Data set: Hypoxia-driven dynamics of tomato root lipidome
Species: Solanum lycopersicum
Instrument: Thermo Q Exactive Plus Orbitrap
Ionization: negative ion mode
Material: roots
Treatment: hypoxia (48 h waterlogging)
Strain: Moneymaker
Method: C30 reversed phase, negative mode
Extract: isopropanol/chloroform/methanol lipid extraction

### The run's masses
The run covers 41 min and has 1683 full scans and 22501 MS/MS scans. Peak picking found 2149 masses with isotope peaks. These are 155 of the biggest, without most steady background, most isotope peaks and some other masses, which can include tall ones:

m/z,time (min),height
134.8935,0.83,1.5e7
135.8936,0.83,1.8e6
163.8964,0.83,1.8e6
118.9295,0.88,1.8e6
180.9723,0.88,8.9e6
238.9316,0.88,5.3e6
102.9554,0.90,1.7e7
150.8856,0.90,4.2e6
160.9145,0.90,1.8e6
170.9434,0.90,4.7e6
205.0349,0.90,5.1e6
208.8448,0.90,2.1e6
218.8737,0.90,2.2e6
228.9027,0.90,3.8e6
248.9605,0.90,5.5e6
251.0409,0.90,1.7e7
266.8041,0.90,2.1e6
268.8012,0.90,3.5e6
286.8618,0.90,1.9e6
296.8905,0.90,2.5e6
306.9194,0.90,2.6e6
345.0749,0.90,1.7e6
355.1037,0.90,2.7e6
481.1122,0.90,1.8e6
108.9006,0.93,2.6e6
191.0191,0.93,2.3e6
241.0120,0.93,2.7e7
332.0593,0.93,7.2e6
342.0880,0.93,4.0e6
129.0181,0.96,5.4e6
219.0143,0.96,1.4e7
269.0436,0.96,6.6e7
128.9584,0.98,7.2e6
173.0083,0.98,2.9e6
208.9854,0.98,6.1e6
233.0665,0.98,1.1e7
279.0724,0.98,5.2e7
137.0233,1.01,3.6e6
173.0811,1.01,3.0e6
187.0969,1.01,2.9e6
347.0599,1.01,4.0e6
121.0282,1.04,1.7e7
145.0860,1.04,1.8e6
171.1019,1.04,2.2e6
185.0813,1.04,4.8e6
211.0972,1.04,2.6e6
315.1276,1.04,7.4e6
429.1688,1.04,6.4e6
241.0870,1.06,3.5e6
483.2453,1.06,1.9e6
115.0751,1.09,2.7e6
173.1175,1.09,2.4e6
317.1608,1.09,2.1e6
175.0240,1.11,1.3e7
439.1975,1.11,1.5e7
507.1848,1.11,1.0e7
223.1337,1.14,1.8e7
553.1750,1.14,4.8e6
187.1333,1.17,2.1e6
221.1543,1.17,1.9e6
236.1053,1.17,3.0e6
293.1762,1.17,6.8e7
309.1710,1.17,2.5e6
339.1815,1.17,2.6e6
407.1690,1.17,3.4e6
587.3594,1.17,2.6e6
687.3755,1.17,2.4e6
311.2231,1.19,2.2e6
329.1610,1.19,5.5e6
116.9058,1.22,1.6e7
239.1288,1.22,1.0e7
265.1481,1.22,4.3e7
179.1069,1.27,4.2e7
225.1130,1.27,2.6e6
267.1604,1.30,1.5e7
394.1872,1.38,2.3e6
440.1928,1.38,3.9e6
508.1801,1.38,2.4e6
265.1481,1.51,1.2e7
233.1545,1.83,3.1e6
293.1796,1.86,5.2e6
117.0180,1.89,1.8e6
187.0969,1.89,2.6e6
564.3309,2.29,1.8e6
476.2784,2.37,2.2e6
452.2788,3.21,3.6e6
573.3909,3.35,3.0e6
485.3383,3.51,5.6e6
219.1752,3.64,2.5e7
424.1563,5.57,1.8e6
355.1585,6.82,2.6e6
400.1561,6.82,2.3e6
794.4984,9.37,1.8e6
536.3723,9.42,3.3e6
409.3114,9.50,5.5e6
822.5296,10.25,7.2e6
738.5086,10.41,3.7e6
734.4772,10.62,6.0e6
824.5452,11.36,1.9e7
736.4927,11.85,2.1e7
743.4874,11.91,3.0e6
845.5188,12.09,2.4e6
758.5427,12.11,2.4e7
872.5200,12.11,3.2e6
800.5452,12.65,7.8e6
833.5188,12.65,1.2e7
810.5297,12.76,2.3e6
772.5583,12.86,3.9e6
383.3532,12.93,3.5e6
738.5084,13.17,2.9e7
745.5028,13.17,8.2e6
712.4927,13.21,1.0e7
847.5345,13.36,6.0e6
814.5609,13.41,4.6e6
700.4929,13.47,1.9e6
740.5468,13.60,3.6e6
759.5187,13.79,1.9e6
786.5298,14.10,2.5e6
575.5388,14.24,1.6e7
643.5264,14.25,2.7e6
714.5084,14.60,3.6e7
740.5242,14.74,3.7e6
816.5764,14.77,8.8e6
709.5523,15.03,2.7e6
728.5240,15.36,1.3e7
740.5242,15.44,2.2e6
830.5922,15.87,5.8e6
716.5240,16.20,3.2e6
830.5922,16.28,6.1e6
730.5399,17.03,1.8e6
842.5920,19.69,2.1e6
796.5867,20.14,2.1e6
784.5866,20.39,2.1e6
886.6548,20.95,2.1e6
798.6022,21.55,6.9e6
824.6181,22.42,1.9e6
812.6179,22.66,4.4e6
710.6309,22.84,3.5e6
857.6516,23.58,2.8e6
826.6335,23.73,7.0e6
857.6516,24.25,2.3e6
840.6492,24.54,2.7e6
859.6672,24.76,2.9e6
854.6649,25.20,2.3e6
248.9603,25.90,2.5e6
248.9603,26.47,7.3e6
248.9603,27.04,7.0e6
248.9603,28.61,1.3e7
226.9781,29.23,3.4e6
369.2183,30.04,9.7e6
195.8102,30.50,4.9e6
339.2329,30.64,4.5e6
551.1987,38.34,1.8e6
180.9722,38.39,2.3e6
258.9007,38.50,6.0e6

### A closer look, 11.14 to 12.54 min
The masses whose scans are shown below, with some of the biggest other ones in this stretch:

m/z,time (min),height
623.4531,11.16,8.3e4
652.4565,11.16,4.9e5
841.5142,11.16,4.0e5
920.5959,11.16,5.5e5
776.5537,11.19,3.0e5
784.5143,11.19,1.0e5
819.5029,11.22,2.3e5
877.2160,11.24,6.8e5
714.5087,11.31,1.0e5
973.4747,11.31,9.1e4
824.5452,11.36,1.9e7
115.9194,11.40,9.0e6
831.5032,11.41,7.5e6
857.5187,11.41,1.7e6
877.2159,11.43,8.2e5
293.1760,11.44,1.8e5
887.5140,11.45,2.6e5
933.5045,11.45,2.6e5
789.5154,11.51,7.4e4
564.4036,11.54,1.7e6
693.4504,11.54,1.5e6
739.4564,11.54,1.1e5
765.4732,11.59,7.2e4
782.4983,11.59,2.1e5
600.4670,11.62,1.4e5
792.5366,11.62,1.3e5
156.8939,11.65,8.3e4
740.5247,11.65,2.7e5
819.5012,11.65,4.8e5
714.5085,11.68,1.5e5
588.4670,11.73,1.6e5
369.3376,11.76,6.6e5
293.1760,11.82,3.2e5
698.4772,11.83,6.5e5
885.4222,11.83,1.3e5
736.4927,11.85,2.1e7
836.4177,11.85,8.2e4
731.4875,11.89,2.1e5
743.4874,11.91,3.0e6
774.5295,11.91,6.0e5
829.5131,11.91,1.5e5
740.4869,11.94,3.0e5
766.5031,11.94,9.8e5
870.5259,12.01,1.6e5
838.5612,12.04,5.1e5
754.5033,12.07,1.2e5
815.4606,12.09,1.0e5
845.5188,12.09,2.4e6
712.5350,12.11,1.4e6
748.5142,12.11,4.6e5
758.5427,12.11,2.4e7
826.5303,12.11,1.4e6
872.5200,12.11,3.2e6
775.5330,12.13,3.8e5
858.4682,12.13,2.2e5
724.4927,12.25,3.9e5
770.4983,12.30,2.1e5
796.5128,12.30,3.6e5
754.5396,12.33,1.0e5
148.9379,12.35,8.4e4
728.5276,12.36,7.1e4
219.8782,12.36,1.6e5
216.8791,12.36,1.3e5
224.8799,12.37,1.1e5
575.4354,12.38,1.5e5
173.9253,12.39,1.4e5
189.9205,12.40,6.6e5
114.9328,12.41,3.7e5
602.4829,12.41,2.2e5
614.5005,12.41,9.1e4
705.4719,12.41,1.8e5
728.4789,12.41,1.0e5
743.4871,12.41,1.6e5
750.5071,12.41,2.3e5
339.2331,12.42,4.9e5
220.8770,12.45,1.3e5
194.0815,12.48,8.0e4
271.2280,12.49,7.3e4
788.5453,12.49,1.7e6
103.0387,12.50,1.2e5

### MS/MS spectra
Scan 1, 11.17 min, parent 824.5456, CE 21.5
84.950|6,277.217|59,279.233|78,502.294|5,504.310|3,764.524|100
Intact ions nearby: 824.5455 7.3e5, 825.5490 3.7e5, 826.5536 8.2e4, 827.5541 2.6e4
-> Lipid: PC 18:2_18:3 (C44H78NO8P, [M+HCOO]-). Double-bond positions are not determined.
Peaks: 277.217 = C18H29O2-; 279.233 = C18H31O2-; 502.294 = C25H45NO7P-; 764.524 = C43H75NO8P- (loss of C2H4O2)

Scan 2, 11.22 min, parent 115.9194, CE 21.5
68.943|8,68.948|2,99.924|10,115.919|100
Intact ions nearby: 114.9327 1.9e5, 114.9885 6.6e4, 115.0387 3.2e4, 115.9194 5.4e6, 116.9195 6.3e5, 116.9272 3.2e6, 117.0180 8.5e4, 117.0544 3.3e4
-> Reads as inorganic or metal-containing ion.

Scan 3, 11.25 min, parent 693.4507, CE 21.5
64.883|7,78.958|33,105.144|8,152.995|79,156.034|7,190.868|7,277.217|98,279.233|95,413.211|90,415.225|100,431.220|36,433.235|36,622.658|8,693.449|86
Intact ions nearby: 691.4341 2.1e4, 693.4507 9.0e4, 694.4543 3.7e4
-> PA 18:2_18:3, C39H67O8P, [M-H]-; phosphatidic acid by its class-specific fragments.
Peaks: 277.217 = C18H29O2-; 279.233 = C18H31O2-; 413.211 = C21H34O6P-; 415.225 = C21H36O6P-; 431.220 = C21H36O7P-; 693.449 = precursor

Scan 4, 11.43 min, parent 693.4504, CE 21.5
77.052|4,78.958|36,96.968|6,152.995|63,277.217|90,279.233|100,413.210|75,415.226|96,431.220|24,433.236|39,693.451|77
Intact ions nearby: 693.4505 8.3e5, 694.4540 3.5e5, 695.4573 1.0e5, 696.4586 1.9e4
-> The fragments point to phosphatidic acid: PA 18:2_18:3, C39H67O8P, [M-H]-.
Peaks: 152.995 = C3H6O5P-; 277.217 = C18H29O2-; 279.233 = C18H31O2-; 413.210 = C21H34O6P-; 415.226 = C21H36O6P-; 431.220 = C21H36O7P-; 433.236 = C21H38O7P-; 693.451 = precursor

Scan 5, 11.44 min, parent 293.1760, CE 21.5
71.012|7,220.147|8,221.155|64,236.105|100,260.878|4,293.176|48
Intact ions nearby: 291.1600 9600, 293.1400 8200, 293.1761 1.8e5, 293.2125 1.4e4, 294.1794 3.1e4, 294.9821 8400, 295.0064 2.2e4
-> Ion C17H25O4-, likely [M-H]- of C17H26O4; structure open.
Structure candidates for C17H26O4 [M-H]-, most likely first: CC(C)(C)C1=CC(O)(CCC(=O)O)C=C(C(C)(C)C)C1=O 0.37; CCOC(=O)C1=CC(O)(C(C)(C)C)C(=O)C(C(C)(C)C)=C1 0.04; (3,5-ditert-butyl-4-hydroxyphenyl) 3-hydroxypropanoate, CC(C)(C)c1cc(OC(=O)CCO)cc(C(C)(C)C)c1O 0.04; other 0.55
Peaks: 221.155 = C14H21O2- (loss of C3H4O2); 236.105 = C13H16O4-•; 293.176 = precursor

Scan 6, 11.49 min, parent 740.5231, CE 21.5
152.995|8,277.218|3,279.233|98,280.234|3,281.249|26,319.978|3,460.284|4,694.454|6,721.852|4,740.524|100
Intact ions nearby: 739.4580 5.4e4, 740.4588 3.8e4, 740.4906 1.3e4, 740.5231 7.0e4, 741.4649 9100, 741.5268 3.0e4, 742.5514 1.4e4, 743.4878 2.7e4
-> Ion C41H75NO8P-, likely [M-H]- of C41H76NO8P; structure open. Likely class: Glycerophospholipids.
Peaks: 152.995 = C3H6O5P-; 279.233 = C18H31O2-; 281.249 = C18H33O2-; 460.284 = C23H43NO6P-; 740.524 = precursor

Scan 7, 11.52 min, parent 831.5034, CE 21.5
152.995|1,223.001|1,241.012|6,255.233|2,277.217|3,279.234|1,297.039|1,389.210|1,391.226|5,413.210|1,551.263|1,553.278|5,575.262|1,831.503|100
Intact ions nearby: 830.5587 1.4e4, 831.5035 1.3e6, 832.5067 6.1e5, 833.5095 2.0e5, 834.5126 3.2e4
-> Level 3: PI 16:0_18:3 | C43H77O13P | [M-H]-. Double-bond positions are not determined.
Peaks: 152.995 = C3H6O5P-; 223.001 = C6H8O7P-; 241.012 = C6H10O8P-; 255.233 = C16H31O2-; 277.217 = C18H29O2-; 279.234 = C18H31O2-; 389.210 = C19H34O6P-; 391.226 = C19H36O6P-; 413.210 = C21H34O6P-; 551.263 = C25H44O11P-; 553.278 = C25H46O11P-; 575.262 = C27H44O11P-; 831.503 = precursor

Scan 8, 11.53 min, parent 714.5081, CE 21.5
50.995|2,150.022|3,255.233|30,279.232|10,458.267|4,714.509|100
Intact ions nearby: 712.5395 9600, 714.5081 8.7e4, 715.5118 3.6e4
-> Ion C39H73NO8P-, likely [M-H]- of C39H74NO8P; structure open. Likely class: Glycerophospholipids.
Peaks: 255.233 = C16H31O2-; 279.232 = C18H31O2-; 458.267 = C23H41NO6P-; 714.509 = precursor

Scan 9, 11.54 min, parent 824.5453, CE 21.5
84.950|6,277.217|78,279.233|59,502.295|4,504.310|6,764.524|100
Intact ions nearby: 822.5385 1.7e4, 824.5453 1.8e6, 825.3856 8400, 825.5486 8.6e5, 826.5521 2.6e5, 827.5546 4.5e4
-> Fragments are those of a phosphatidylcholine. Mass fits PC 18:2_18:3, C44H78NO8P, as [M+HCOO]-. Chain lengths come from the fragments; sn-positions and double-bond positions are open.
Peaks: 277.217 = C18H29O2-; 279.233 = C18H31O2-; 504.310 = C25H47NO7P-; 764.524 = C43H75NO8P- (loss of C2H4O2)

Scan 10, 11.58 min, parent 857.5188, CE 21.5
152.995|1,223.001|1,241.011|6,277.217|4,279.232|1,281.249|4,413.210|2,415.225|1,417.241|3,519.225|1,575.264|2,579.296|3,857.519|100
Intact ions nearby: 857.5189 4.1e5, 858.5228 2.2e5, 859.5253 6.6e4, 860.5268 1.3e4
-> [M-H]- of PI 18:1_18:3, C45H79O13P (rule-based lipid annotation). Chain lengths come from the fragments; sn-positions and double-bond positions are open.
Peaks: 223.001 = C6H8O7P-; 241.011 = C6H10O8P-; 277.217 = C18H29O2-; 279.232 = C18H31O2-; 281.249 = C18H33O2-; 413.210 = C21H34O6P-; 415.225 = C21H36O6P-; 417.241 = C21H38O6P-; 575.264 = C27H44O11P-; 857.519 = precursor

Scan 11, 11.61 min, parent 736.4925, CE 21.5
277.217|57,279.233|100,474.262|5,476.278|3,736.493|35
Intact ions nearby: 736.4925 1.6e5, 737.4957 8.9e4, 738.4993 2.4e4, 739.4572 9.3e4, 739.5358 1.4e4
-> Lipid: PE 18:2_18:3 (C41H72NO8P, [M-H]-). Double-bond positions are not determined.
Peaks: 277.217 = C18H29O2-; 279.233 = C18H31O2-; 474.262 = C23H41NO7P-; 736.493 = precursor

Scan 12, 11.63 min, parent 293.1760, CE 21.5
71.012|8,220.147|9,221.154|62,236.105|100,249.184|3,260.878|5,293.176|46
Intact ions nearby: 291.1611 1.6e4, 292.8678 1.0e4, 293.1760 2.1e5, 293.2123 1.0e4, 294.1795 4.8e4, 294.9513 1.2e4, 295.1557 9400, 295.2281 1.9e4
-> Ion C17H25O4-, likely [M-H]- of C17H26O4; structure open.
Structure candidates for C17H26O4 [M-H]-, most likely first: CC(C)(C)C1=CC(O)(CCC(=O)O)C=C(C(C)(C)C)C1=O 0.37; CCOC(=O)C1=CC(O)(C(C)(C)C)C(=O)C(C(C)(C)C)=C1 0.04; (3,5-ditert-butyl-4-hydroxyphenyl) 3-hydroxypropanoate, CC(C)(C)c1cc(OC(=O)CCO)cc(C(C)(C)C)c1O 0.04; other 0.55
Peaks: 221.154 = C14H21O2- (loss of C3H4O2); 236.105 = C13H16O4-•; 293.176 = precursor

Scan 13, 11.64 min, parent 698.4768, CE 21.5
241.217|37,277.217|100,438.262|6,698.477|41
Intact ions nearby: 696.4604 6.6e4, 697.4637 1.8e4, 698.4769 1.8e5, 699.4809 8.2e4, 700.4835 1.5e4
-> phosphatidylethanolamine; PE 15:0_18:3; C38H70NO8P; [M-H]-.
Peaks: 241.217 = C15H29O2-; 277.217 = C18H29O2-; 438.262 = C20H41NO7P-; 698.477 = precursor

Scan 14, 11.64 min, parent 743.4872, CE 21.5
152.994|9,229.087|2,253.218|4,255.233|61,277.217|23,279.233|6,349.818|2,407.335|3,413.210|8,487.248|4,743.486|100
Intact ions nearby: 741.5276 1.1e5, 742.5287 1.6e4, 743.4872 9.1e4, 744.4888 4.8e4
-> The fragments point to phosphatidylglycerol (or its isomer BMP): PG 16:0_18:3, C40H73O10P, [M-H]-. Chain lengths come from the fragments; sn-positions and double-bond positions are open.
Peaks: 253.218 = C16H29O2-; 255.233 = C16H31O2-; 277.217 = C18H29O2-; 279.233 = C18H31O2-; 413.210 = C21H34O6P-; 487.248 = C24H40O8P-; 743.486 = precursor

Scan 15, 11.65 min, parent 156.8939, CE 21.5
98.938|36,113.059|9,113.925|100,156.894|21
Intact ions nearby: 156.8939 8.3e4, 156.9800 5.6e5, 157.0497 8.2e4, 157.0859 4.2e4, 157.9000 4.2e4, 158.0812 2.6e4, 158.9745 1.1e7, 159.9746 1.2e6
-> Reads as inorganic or metal-containing ion. The spectrum may be mixed.

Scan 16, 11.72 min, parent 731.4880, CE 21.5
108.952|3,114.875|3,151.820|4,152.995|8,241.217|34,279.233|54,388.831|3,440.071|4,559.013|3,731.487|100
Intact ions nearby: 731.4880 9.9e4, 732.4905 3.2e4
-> PG 15:0_18:2, C39H73O10P, [M-H]-; phosphatidylglycerol (or its isomer BMP) by its class-specific fragments.
Peaks: 241.217 = C15H29O2-; 279.233 = C18H31O2-; 731.487 = precursor

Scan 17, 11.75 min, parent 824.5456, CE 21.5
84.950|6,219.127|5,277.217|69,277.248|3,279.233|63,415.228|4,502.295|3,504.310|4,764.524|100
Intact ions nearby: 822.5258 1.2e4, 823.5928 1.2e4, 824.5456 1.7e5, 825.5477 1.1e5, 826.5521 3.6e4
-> phosphatidylcholine; PC 18:2_18:3; C44H78NO8P; [M+HCOO]-. Chain lengths come from the fragments; sn-positions and double-bond positions are open.
Peaks: 277.217 = C18H29O2-; 279.233 = C18H31O2-; 415.228 = C28H31O3-; 504.310 = C25H47NO7P-; 764.524 = C43H75NO8P- (loss of C2H4O2)

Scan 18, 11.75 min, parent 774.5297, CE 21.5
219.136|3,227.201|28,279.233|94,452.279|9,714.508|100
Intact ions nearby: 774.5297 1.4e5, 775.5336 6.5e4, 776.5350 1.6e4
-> PC 14:0_18:2, C40H76NO8P, [M+HCOO]-; phosphatidylcholine by its class-specific fragments.
Peaks: 227.201 = C14H27O2-; 279.233 = C18H31O2-; 452.279 = C21H43NO7P-; 714.508 = C39H73NO8P- (loss of C2H4O2)

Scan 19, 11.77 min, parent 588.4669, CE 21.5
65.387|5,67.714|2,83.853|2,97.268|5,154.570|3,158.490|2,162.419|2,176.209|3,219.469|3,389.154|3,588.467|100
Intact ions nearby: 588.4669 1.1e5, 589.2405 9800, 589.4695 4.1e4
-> Best ion formula, uncertain: C33H64NO7-. The selected precursor is its M+2 isotope peak.

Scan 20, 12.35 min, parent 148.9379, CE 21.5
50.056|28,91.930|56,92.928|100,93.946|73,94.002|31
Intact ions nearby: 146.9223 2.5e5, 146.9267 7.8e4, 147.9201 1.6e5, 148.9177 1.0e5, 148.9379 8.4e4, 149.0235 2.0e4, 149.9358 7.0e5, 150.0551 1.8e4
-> Reads as inorganic or metal-containing ion. The spectrum may be mixed.

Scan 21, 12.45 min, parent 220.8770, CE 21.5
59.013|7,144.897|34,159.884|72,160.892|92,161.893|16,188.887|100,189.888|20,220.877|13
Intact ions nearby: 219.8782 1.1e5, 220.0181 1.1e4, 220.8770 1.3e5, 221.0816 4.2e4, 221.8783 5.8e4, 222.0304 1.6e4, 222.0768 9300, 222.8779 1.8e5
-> Reads as inorganic or metal-containing ion.

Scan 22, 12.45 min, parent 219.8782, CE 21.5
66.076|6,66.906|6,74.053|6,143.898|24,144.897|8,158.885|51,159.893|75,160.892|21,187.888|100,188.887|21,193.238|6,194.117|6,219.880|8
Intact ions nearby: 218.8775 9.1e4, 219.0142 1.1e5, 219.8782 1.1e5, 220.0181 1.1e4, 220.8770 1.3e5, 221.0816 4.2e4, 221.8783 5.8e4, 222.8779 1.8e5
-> Reads as inorganic or metal-containing ion.

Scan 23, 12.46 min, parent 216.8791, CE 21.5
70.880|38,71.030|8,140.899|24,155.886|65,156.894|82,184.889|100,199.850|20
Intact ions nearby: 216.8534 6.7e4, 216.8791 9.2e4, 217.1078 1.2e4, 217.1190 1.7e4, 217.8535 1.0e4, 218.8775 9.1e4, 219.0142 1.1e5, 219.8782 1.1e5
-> Reads as inorganic or metal-containing ion. The spectrum may be mixed.

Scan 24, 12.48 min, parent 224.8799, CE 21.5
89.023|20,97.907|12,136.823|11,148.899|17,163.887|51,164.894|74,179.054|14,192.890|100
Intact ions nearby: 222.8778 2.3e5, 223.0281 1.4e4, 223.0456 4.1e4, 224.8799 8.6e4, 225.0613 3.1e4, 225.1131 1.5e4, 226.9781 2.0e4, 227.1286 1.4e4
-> Reads as inorganic or metal-containing ion.

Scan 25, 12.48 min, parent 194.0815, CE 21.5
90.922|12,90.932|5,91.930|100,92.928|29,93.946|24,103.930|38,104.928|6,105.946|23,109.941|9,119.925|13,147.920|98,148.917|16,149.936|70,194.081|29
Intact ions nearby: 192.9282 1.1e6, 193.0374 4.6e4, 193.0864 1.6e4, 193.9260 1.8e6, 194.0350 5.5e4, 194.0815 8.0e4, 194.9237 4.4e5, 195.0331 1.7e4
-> Reads as inorganic or metal-containing ion. The spectrum may be mixed.

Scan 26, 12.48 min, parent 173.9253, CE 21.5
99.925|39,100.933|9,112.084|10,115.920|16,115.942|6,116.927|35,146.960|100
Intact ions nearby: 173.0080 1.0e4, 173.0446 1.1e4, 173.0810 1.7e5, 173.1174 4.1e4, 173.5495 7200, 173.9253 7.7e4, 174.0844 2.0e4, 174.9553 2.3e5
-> Reads as inorganic or metal-containing ion.

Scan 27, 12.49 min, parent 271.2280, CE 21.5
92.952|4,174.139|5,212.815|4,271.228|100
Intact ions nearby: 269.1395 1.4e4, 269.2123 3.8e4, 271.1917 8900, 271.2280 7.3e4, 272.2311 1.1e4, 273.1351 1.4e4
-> Best ion formula, uncertain: C16H31O3-.

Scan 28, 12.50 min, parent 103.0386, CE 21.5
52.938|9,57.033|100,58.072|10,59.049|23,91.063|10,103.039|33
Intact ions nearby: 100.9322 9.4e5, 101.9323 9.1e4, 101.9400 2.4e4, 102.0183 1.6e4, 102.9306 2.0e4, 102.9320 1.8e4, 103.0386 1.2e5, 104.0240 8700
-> Losses from the precursor: CO2 to 59.049, CH2O2 to 57.033.

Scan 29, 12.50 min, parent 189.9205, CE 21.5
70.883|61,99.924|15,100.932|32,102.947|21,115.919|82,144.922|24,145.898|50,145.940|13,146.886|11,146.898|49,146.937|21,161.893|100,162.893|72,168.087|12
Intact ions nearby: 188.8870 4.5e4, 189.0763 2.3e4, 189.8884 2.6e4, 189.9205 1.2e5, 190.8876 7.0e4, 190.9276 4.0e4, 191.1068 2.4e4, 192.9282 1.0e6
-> Reads as inorganic or metal-containing ion.

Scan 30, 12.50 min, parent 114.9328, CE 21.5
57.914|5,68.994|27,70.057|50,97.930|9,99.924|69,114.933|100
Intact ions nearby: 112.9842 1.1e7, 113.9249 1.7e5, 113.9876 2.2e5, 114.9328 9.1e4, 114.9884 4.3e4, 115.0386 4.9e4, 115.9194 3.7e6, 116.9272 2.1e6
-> Reads as inorganic or metal-containing ion. This scan alone may not settle the call. The spectrum may be mixed.

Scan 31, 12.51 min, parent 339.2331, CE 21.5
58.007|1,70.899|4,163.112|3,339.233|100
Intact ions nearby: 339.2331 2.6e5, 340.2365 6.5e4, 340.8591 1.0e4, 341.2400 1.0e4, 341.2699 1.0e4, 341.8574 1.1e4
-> Ion C23H31O2-, likely [M-H]- of C23H32O2; structure open.

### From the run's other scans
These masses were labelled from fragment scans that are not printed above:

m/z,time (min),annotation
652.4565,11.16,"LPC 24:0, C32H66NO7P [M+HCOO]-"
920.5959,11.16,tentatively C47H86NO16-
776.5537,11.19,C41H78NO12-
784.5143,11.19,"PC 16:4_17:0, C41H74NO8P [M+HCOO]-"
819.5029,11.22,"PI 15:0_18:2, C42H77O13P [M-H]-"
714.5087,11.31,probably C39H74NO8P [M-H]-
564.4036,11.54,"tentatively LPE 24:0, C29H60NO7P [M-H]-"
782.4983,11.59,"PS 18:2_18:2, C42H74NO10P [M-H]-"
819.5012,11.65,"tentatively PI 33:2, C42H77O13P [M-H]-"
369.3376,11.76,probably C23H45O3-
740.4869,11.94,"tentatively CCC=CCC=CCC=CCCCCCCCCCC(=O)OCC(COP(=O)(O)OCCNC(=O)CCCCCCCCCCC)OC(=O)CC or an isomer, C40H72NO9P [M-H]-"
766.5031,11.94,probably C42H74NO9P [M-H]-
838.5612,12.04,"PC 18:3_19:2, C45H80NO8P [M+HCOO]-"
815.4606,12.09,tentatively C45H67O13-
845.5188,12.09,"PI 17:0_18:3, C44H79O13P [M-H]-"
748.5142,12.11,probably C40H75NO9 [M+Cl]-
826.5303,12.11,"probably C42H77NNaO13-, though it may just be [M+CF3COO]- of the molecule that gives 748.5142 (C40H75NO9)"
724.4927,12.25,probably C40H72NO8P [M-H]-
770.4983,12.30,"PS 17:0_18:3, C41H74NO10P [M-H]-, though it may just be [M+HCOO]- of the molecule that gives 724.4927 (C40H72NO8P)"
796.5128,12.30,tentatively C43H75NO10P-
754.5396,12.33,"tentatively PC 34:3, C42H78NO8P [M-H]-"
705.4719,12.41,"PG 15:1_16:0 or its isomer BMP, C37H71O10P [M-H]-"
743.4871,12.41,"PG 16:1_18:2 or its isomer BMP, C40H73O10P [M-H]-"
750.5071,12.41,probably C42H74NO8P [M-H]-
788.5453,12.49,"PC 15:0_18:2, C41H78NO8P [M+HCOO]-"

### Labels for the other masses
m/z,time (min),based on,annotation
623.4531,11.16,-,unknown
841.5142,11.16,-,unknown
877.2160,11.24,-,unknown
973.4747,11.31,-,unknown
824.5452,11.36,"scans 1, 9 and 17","PC 18:2_18:3, C44H78NO8P [M+HCOO]-"
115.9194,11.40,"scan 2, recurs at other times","probably an inorganic or metal-containing ion (perhaps background, or a peak's tail)"
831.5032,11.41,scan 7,"PI 16:0_18:3, C43H77O13P [M-H]-"
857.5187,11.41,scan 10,"PI 18:1_18:3, C45H79O13P [M-H]-"
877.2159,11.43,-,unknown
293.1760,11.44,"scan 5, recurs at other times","probably C17H26O4 [M-H]- (perhaps background, or a peak's tail)"
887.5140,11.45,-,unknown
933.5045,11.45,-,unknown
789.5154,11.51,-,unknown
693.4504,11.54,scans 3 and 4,"PA 18:2_18:3, C39H67O8P [M-H]-"
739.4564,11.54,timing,probably [M+HCOO]- of the molecule that gives 693.4504 (PA 18:2_18:3)
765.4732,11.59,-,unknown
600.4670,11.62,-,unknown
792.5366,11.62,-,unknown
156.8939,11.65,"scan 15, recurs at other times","probably an inorganic or metal-containing ion (perhaps background, or a peak's tail)"
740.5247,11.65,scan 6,probably C41H76NO8P [M-H]-
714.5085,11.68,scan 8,probably C39H74NO8P [M-H]-
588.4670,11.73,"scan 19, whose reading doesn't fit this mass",unknown
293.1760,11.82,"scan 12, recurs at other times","probably C17H26O4 [M-H]- (perhaps background, or a peak's tail)"
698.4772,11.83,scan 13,"PE 15:0_18:3, C38H70NO8P [M-H]-"
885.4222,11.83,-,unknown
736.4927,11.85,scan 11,"PE 18:2_18:3, C41H72NO8P [M-H]-"
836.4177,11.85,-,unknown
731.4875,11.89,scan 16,"PG 15:0_18:2 or its isomer BMP, C39H73O10P [M-H]-"
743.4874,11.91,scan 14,"PG 16:0_18:3 or its isomer BMP, C40H73O10P [M-H]-"
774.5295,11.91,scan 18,"PC 14:0_18:2, C40H76NO8P [M+HCOO]-"
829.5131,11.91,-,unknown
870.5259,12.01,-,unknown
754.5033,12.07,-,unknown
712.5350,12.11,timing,probably [M-H]- of the molecule that gives 748.5142 (C40H75NO9)
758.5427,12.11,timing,probably [M+HCOO]- of the molecule that gives 748.5142 (C40H75NO9)
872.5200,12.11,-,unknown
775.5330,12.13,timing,probably [M+NO3]- of the molecule that gives 748.5142 (C40H75NO9)
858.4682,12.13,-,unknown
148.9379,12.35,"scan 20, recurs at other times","probably an inorganic or metal-containing ion (perhaps background, or a peak's tail)"
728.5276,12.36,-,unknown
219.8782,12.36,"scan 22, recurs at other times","probably an inorganic or metal-containing ion (perhaps background, or a peak's tail)"
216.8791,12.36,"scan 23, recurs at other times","probably an inorganic or metal-containing ion (perhaps background, or a peak's tail)"
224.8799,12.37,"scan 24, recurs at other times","probably an inorganic or metal-containing ion (perhaps background, or a peak's tail)"
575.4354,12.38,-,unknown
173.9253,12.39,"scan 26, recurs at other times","probably an inorganic or metal-containing ion (perhaps background, or a peak's tail)"
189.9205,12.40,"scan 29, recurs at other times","probably an inorganic or metal-containing ion (perhaps background, or a peak's tail)"
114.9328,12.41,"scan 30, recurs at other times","probably an inorganic or metal-containing ion (perhaps background, or a peak's tail)"
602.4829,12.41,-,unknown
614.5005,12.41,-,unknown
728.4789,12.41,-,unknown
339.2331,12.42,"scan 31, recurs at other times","probably C23H32O2 [M-H]- (perhaps background, or a peak's tail)"
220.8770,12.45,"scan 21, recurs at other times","probably an inorganic or metal-containing ion (perhaps background, or a peak's tail)"
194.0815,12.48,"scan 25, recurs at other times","probably an inorganic or metal-containing ion (perhaps background, or a peak's tail)"
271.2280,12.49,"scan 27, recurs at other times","tentatively C16H31O3- (perhaps background, or a peak's tail)"
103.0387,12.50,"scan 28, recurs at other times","unknown (perhaps background, or a peak's tail)"

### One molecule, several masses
- At 11.54 min, 2 masses probably come from one molecule, PA 18:2_18:3 (C39H67O8P): 693.4504 [M-H]- and 739.4564 [M+HCOO]-.
- At 12.11 min, 4 masses probably come from one molecule, C40H75NO9: 748.5142 [M+Cl]-, 712.5350 [M-H]-, 758.5427 [M+HCOO]- and 775.5330 [M+NO3]-.